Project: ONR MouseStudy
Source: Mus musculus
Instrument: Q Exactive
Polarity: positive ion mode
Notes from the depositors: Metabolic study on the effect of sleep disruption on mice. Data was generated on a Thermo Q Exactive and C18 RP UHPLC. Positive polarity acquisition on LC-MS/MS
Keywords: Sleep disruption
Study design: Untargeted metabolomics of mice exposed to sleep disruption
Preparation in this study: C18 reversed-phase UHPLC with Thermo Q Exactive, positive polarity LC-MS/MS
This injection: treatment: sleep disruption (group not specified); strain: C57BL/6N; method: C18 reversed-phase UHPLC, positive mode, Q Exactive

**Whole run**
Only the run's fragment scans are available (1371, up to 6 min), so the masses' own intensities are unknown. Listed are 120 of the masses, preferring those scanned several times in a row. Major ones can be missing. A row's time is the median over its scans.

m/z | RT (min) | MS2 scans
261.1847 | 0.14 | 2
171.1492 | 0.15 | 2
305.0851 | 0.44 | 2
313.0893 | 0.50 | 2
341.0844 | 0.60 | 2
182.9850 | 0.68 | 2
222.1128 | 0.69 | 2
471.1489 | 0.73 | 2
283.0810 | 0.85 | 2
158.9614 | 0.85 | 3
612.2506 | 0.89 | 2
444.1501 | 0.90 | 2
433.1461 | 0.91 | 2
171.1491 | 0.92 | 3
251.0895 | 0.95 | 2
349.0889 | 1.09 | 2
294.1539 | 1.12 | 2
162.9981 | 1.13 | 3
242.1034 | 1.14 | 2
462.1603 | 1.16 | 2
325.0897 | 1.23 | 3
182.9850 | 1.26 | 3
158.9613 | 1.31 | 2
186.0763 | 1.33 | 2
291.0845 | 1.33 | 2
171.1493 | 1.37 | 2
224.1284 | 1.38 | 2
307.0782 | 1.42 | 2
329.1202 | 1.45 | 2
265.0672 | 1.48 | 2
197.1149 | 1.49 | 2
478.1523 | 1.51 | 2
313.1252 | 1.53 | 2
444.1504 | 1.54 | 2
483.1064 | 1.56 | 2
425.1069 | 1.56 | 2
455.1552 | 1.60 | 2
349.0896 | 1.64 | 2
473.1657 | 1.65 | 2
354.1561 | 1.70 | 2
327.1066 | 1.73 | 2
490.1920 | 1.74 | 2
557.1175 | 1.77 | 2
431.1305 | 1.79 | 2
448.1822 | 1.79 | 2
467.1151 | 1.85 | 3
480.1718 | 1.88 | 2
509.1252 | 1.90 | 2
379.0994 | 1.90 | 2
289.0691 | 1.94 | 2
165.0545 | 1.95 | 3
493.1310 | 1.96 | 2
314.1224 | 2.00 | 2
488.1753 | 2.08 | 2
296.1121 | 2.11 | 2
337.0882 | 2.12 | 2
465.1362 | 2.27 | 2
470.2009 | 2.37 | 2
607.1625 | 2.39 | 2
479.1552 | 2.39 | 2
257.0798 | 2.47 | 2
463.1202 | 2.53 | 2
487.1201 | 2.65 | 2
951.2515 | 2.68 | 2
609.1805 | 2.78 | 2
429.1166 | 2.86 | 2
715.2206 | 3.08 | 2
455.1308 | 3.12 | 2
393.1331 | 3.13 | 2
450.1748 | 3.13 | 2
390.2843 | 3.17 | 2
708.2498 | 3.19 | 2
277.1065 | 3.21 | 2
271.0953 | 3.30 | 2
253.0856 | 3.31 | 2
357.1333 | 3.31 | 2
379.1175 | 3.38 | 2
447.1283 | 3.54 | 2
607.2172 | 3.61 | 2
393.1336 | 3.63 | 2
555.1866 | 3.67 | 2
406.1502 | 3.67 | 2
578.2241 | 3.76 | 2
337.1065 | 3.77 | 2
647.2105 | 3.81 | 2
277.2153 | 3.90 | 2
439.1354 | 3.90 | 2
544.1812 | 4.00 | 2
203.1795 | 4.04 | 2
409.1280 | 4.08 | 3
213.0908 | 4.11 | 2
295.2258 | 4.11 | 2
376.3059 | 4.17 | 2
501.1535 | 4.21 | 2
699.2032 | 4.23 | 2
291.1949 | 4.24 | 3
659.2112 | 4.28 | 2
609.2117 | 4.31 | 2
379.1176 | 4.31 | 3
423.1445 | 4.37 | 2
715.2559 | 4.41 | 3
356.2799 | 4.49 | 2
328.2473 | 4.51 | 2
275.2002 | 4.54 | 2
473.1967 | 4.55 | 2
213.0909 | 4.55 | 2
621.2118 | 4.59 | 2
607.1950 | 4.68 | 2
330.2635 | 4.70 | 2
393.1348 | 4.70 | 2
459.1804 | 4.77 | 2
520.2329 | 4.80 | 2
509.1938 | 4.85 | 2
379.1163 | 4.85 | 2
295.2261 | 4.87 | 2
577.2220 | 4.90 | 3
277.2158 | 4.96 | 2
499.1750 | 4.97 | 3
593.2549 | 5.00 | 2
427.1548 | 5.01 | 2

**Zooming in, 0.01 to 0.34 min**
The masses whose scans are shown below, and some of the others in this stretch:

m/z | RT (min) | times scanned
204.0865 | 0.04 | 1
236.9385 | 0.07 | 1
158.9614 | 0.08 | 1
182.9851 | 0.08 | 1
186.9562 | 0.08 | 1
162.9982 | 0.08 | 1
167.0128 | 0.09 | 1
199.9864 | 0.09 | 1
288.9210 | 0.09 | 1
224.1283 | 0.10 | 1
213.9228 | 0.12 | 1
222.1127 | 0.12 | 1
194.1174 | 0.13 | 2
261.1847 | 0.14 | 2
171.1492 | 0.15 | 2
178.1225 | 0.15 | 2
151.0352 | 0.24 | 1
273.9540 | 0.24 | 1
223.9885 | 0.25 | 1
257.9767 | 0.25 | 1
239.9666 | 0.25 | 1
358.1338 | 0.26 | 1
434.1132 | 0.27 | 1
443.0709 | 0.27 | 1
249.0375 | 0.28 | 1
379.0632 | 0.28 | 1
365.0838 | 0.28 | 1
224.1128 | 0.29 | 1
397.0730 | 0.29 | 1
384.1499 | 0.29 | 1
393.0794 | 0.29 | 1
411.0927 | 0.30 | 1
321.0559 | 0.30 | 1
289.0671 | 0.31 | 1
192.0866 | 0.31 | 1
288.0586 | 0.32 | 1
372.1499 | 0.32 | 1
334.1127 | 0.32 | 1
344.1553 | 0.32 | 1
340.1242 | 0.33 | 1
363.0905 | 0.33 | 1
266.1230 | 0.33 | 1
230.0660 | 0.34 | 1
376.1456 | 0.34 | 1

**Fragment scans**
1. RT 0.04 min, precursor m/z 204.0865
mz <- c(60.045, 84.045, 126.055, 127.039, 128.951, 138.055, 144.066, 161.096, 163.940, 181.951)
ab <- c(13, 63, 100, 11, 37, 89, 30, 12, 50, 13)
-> [M+H-H2O]+ of C8H15NO6; a weak lead is N-acetylglucosamine, CC(=O)NC1C(O)OC(CO)C(O)C1O or something close to it. (p = 0.52).
Chance of each structure: 0.19 N-acetylglucosamine, CC(=O)NC1C(O)OC(CO)C(O)C1O as [M+H-H2O]+; 0.08 N-Acetyl-glucopyranosylamine, CC(=O)NC1OC(CO)C(O)C(O)C1O as [M+H-H2O]+; 0.06 CC1=NC2C(O1)OC(CO)C(O)C2O as [M+H]+; 0.04 N-Acetyl-D-Mannosamine, CC(=O)NC(C=O)C(O)C(O)C(O)CO as [M+H-H2O]+; 0.63 other
Peaks: m/z 144.066 C6H10NO3+ (C2H4O2 lost); m/z 138.055 C7H8NO2+; m/z 127.039 C6H7O3+ (C2H7NO2 lost); m/z 126.055 C6H8NO2+ (C2H6O3 lost); m/z 84.045 C4H6NO+; m/z 60.045 C2H6NO+

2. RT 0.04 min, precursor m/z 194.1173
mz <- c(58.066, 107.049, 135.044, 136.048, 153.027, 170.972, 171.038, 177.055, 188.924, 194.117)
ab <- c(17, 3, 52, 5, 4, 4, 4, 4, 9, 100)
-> Ion formula C11H16NO2+; adduct and structure open. This scan alone may not settle the call. (p = 0.98).
Peaks: m/z 194.117 C11H16NO2+ precursor; m/z 135.044 C8H7O2+ (C3H9N lost); m/z 107.049 C7H7O+ (C4H9NO lost); m/z 58.066 C3H8N+

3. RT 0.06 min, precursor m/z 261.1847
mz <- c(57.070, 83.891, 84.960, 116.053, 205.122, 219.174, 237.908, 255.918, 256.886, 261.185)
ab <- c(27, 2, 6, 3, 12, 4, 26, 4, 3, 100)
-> Tentative composition C17H25O2+. This scan alone may not settle the call. (p = 0.82).
Peaks: m/z 261.185 C17H25O2+ precursor; m/z 219.174 C15H23O+ (C2H2O lost); m/z 205.122 C13H17O2+ (C4H8 lost); m/z 57.070 C4H9+

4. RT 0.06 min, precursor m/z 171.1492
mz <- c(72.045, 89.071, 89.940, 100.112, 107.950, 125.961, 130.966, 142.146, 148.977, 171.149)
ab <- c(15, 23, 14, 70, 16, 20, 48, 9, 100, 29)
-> Likely formula C9H18N2O ([M+H]+, ion C9H19N2O+). Some main peaks are unassigned, so the spectrum may be mixed.

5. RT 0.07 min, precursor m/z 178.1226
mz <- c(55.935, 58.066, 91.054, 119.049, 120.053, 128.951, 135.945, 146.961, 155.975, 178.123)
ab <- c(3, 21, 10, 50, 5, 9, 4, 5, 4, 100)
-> [M]+ of C11H16NO; a weak lead is trimethyl(phenacyl)azanium, C[N+](C)(C)CC(=O)c1ccccc1 or something close to it. (p = 0.51).
Chance of each structure for C11H16NO [M]+: 0.44 trimethyl(phenacyl)azanium, C[N+](C)(C)CC(=O)c1ccccc1; 0.56 other
Peaks: m/z 178.123 C11H16NO+ precursor; m/z 119.049 C8H7O+ (C3H9N lost); m/z 91.054 C7H7+ (C4H9NO lost); m/z 58.066 C3H8N+

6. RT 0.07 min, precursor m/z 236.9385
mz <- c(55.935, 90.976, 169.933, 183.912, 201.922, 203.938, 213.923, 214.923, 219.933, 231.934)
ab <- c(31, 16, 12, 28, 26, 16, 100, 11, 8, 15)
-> Reads as inorganic or metal-containing ion. (p = 0.80)

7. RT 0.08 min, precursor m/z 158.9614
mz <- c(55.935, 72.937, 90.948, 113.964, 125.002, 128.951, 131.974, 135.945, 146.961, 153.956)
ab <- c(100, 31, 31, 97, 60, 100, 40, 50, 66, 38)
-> Reads as salt cluster ion. (p = 0.80)

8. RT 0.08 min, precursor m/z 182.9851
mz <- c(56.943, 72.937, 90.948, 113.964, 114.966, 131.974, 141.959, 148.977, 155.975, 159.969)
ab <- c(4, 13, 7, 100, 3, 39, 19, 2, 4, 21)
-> Reads as inorganic or metal-containing ion. (p = 0.80)

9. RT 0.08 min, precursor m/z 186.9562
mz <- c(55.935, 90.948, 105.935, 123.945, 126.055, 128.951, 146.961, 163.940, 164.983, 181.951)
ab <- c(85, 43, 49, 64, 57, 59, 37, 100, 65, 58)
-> Reads as inorganic or metal-containing ion. (p = 0.80)

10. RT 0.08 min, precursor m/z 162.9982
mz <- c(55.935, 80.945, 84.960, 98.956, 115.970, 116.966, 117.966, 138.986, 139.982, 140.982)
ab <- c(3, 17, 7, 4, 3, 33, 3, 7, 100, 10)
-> Reads as inorganic or metal-containing ion. (p = 0.80)

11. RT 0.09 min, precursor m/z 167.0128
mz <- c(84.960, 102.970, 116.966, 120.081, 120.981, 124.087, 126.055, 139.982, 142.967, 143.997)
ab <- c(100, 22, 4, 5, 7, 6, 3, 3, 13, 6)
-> Reads as calcium adduct ion (CaC5H7N2O2+). (p = 0.86)

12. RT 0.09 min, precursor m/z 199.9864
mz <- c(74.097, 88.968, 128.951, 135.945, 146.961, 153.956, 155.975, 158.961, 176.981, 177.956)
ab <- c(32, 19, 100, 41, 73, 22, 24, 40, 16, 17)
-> Reads as inorganic or metal-containing ion. (p = 0.80)

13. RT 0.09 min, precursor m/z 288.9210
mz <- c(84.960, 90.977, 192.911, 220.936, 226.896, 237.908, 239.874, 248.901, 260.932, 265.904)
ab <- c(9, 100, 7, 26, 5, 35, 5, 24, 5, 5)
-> Reads as inorganic or metal-containing ion. (p = 0.80)

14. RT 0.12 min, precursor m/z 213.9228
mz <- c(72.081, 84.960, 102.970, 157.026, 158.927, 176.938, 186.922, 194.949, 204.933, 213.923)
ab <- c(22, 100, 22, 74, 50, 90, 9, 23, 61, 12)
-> Reads as inorganic or metal-containing ion. (p = 0.80)

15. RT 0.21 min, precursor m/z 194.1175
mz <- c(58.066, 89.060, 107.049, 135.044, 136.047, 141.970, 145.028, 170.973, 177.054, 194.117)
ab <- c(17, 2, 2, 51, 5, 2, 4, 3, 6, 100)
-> Tentatively (4-carboxyphenyl)methyl-trimethylazanium, C[N+](C)(C)Cc1ccc(C(=O)O)cc1 (C11H16NO2, [M]+). (p = 0.55).
Chance of each structure for C11H16NO2 [M]+: 0.55 (4-carboxyphenyl)methyl-trimethylazanium, C[N+](C)(C)Cc1ccc(C(=O)O)cc1; 0.06 (3-carboxyphenyl)methyl-trimethylazanium, C[N+](C)(C)Cc1cccc(C(=O)O)c1; 0.39 other
Peaks: m/z 194.117 C11H16NO2+ precursor; m/z 135.044 C8H7O2+ (C3H9N lost); m/z 107.049 C7H7O+ (C4H9NO lost); m/z 58.066 C3H8N+

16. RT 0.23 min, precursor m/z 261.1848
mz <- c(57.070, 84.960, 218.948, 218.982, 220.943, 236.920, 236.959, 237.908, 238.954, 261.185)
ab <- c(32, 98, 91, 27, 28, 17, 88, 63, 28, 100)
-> Tentative composition C17H25O2+. This scan alone may not settle the call. Some main peaks are unassigned, so the spectrum may be mixed.

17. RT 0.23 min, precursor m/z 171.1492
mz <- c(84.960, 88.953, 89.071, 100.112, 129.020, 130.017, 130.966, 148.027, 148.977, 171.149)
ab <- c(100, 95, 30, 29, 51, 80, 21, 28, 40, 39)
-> Ion formula C9H19N2O+; adduct and structure open. This scan alone may not settle the call. Some main peaks are unassigned, so the spectrum may be mixed.

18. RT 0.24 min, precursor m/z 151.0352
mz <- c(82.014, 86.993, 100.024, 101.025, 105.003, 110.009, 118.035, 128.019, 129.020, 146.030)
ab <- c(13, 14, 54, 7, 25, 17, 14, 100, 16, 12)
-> Reads as magnesium adduct ion (MgC5H7N2O2+). (p = 0.79)

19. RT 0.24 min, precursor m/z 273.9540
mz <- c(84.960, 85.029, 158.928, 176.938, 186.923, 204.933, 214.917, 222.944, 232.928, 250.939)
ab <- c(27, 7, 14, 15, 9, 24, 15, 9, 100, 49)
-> Reads as inorganic or metal-containing ion. (p = 0.80)

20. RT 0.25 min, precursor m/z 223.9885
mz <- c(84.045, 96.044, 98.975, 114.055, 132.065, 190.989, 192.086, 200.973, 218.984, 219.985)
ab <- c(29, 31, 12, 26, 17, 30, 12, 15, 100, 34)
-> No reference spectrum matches. Formula: undetermined.

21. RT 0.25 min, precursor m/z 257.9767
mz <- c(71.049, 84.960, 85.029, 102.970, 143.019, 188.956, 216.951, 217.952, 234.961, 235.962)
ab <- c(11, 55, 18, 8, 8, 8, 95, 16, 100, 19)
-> Reads as inorganic or metal-containing ion. (p = 0.80)

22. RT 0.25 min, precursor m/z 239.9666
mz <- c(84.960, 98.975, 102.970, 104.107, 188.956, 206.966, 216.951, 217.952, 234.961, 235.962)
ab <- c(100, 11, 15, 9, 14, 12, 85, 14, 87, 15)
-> Reads as inorganic or metal-containing ion. (p = 0.80)

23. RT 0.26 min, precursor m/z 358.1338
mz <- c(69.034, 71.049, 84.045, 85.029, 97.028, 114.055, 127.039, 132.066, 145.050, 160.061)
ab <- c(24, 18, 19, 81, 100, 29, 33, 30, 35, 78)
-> Likely formula C12H23NO11 ([M+H]+, ion C12H24NO11+). (p = 0.91).
Chance of each structure for C12H23NO11 [M+H]+: 0.21 NC1(CO)OC(OC2C(CO)OC(O)C(O)C2O)C(O)C(O)C1O; 0.08 NC1(O)C(O)C(CO)OC(OC2C(CO)OC(O)C(O)C2O)C1O; 0.05 NC1(O)OC(CO)C(OC2OC(CO)C(O)C(O)C2O)C(O)C1O; 0.66 other
Peaks: m/z 160.061 C6H10NO4+; m/z 145.050 C6H9O4+; m/z 132.066 C5H10NO3+; m/z 127.039 C6H7O3+; m/z 114.055 C5H8NO2+; m/z 97.028 C5H5O2+; m/z 85.029 C4H5O2+; m/z 84.045 C4H6NO+; m/z 71.049 C4H7O+; m/z 69.034 C4H5O+

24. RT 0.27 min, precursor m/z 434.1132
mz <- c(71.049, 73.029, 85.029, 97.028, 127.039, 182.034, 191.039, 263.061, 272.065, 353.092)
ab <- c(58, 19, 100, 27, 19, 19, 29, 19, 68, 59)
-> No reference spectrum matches. Formula candidates: C17H26NO8P2+, score 0.26. By mass alone: 85.029 C4H5O2+, 73.029 C3H5O2+.

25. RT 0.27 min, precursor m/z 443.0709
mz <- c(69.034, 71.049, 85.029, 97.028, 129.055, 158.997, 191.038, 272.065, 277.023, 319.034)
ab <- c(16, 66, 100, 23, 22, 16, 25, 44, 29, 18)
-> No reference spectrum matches. Formula candidates: C11H25O14P2+, score 0.09. By mass alone: 85.029 C4H5O2+, 69.034 C4H5O+.

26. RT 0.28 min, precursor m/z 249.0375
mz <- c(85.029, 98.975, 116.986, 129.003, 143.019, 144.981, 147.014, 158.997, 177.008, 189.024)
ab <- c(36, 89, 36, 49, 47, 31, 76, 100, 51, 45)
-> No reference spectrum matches. Formula: undetermined. By mass alone: 85.029 C4H5O2+.

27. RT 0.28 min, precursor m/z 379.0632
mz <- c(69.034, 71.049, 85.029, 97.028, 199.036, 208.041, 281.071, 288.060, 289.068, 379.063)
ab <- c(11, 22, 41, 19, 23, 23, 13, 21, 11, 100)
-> Tentative composition C12H20KO11+. Another ion of the same compound would help confirm this. (p = 0.84).
Peaks: m/z 379.063 C12H20KO11+ precursor; m/z 289.068 C10H18KO7+ (C2H2O4 lost); m/z 199.036 C7H12KO4+; m/z 97.028 C5H5O2+; m/z 85.029 C4H5O2+; m/z 71.049 C4H7O+; m/z 69.034 C4H5O+

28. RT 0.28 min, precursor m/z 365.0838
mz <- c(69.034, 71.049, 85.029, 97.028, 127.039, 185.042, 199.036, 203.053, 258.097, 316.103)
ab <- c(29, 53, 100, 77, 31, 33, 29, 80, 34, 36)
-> Tentative composition C12H22KO10+. Another ion of the same compound would help confirm this.

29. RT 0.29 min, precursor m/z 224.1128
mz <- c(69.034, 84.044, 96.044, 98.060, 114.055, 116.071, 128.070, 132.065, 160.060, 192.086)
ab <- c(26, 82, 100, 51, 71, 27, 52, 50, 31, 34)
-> Ion formula C8H18NO6+; adduct and structure open. (p = 1.00).
Peaks: m/z 192.086 C7H14NO5+ (CH4O lost); m/z 160.060 C6H10NO4+; m/z 132.065 C5H10NO3+ (C3H8O3 lost); m/z 128.070 C6H10NO2+; m/z 116.071 C5H10NO2+; m/z 114.055 C5H8NO2+; m/z 98.060 C5H8NO+; m/z 96.044 C5H6NO+; m/z 84.044 C4H6NO+; m/z 69.034 C4H5O+

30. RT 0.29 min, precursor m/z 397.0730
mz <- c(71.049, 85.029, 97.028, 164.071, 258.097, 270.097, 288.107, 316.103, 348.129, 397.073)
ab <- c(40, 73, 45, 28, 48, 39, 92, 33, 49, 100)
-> Tentative composition C12H22KO12+. Another ion of the same compound would help confirm this.

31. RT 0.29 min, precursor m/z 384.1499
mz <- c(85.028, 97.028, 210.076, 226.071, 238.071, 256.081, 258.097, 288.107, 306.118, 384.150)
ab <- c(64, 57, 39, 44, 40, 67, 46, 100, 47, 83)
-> Likely formula C14H25NO11 ([M+H]+, ion C14H26NO11+). (p = 0.98).
Peaks: m/z 384.150 C14H26NO11+ precursor; m/z 306.118 C12H20NO8+ (C2H6O3 lost); m/z 288.107 C12H18NO7+; m/z 258.097 C11H16NO6+; m/z 256.081 C11H14NO6+; m/z 238.071 C11H12NO5+; m/z 210.076 C10H12NO4+; m/z 97.028 C5H5O2+; m/z 85.028 C4H5O2+

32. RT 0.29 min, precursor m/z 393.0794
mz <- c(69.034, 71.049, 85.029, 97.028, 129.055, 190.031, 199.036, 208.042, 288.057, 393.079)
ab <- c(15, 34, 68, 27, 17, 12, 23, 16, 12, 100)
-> Likely formula C13H22O11 ([M+K]+, ion C13H22KO11+). Another ion of the same compound would help confirm this. (p = 0.79).
Peaks: m/z 393.079 C13H22KO11+ precursor; m/z 199.036 C7H12KO4+; m/z 129.055 C6H9O3+; m/z 97.028 C5H5O2+; m/z 85.029 C4H5O2+; m/z 71.049 C4H7O+; m/z 69.034 C4H5O+

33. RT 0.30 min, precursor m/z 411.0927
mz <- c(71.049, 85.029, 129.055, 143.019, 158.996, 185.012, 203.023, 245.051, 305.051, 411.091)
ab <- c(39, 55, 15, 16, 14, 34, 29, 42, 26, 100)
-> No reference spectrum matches. Formula: undetermined. By mass alone: 85.029 C4H5O2+.

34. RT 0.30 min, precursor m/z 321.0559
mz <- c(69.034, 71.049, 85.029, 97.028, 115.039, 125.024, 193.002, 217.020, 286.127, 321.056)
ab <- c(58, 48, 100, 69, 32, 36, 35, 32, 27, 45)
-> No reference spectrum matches. Formula: undetermined. By mass alone: 115.039 C5H7O3+, 85.029 C4H5O2+.

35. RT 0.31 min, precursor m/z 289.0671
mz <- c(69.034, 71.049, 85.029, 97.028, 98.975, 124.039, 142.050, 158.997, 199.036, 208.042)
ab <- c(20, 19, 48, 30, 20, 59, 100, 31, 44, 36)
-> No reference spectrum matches. Formula: undetermined. By mass alone: 142.050 C6H8NO3+, 85.029 C4H5O2+, 69.034 C4H5O+.

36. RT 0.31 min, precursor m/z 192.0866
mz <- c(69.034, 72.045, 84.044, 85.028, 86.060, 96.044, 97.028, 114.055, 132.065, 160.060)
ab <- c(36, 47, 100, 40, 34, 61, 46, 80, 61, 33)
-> Ion formula C7H14NO5+; adduct and structure open. (p = 0.98).
Peaks: m/z 160.060 C6H10NO4+ (CH4O lost); m/z 132.065 C5H10NO3+ (C2H4O2 lost); m/z 114.055 C5H8NO2+ (C2H6O3 lost); m/z 97.028 C5H5O2+; m/z 96.044 C5H6NO+; m/z 86.060 C4H8NO+; m/z 85.028 C4H5O2+; m/z 84.044 C4H6NO+; m/z 72.045 C3H6NO+; m/z 69.034 C4H5O+

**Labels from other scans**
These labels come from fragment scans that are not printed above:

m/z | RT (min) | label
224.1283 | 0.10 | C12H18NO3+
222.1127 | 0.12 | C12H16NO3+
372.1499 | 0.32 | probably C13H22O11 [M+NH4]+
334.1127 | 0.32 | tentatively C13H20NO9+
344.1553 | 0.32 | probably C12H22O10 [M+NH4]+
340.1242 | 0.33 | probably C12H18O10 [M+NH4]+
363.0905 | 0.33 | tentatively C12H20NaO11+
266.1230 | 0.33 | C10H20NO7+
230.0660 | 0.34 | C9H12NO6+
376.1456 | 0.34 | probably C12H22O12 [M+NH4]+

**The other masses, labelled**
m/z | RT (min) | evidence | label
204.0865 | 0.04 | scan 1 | tentatively N-acetylglucosamine or an isomer, C8H15NO6 [M+H-H2O]+
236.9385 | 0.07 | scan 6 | probably an inorganic or metal-containing ion
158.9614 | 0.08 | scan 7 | probably a salt cluster ion
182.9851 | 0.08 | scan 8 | probably an inorganic or metal-containing ion
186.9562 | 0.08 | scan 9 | probably an inorganic or metal-containing ion
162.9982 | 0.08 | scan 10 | probably an inorganic or metal-containing ion
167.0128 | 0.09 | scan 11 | probably a calcium adduct ion
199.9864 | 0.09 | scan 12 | probably an inorganic or metal-containing ion
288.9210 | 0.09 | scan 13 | probably an inorganic or metal-containing ion
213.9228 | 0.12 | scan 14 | probably an inorganic or metal-containing ion
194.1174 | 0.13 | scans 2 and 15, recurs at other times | tentatively (4-carboxyphenyl)methyl-trimethylazanium, C11H16NO2 [M]+, usually a lab contaminant (perhaps background, or a peak's tail)
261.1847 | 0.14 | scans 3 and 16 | tentatively C17H25O2+
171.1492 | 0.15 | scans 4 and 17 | probably C9H18N2O [M+H]+ (the spectrum may be mixed)
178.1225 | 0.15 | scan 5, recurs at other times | tentatively trimethyl(phenacyl)azanium or an isomer, C11H16NO [M]+ (perhaps background, or a peak's tail)
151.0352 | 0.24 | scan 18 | probably a magnesium adduct ion
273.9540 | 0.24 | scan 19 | probably an inorganic or metal-containing ion
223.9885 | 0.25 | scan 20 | unknown
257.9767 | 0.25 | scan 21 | probably an inorganic or metal-containing ion
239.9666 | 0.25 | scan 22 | probably an inorganic or metal-containing ion
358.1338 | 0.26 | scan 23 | probably C12H23NO11 [M+H]+
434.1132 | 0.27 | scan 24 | unknown
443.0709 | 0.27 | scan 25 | unknown
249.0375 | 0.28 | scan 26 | unknown
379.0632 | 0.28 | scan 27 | tentatively C12H20KO11+
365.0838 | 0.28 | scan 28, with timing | probably [M+K]+ of the molecule that gives 344.1553 (C12H22O10)
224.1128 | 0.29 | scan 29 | C8H18NO6+
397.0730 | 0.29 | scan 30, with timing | probably [M+K]+ of the molecule that gives 376.1456 (C12H22O12)
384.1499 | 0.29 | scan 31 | probably C14H25NO11 [M+H]+
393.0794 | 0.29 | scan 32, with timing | probably [M+K]+ of the molecule that gives 372.1499 (C13H22O11)
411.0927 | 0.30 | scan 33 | unknown
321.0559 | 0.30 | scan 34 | unknown
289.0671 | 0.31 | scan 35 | unknown
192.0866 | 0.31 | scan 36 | C7H14NO5+
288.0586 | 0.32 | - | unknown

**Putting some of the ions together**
- At 0.32 min, 2 masses probably come from one molecule, C13H22O11: 372.1499 [M+NH4]+ and 393.0794 [M+K]+.
- At 0.32 min, 2 masses probably come from one molecule, C12H22O10: 344.1553 [M+NH4]+ and 365.0838 [M+K]+.
- At 0.34 min, 2 masses probably come from one molecule, C12H22O12: 376.1456 [M+NH4]+ and 397.0730 [M+K]+.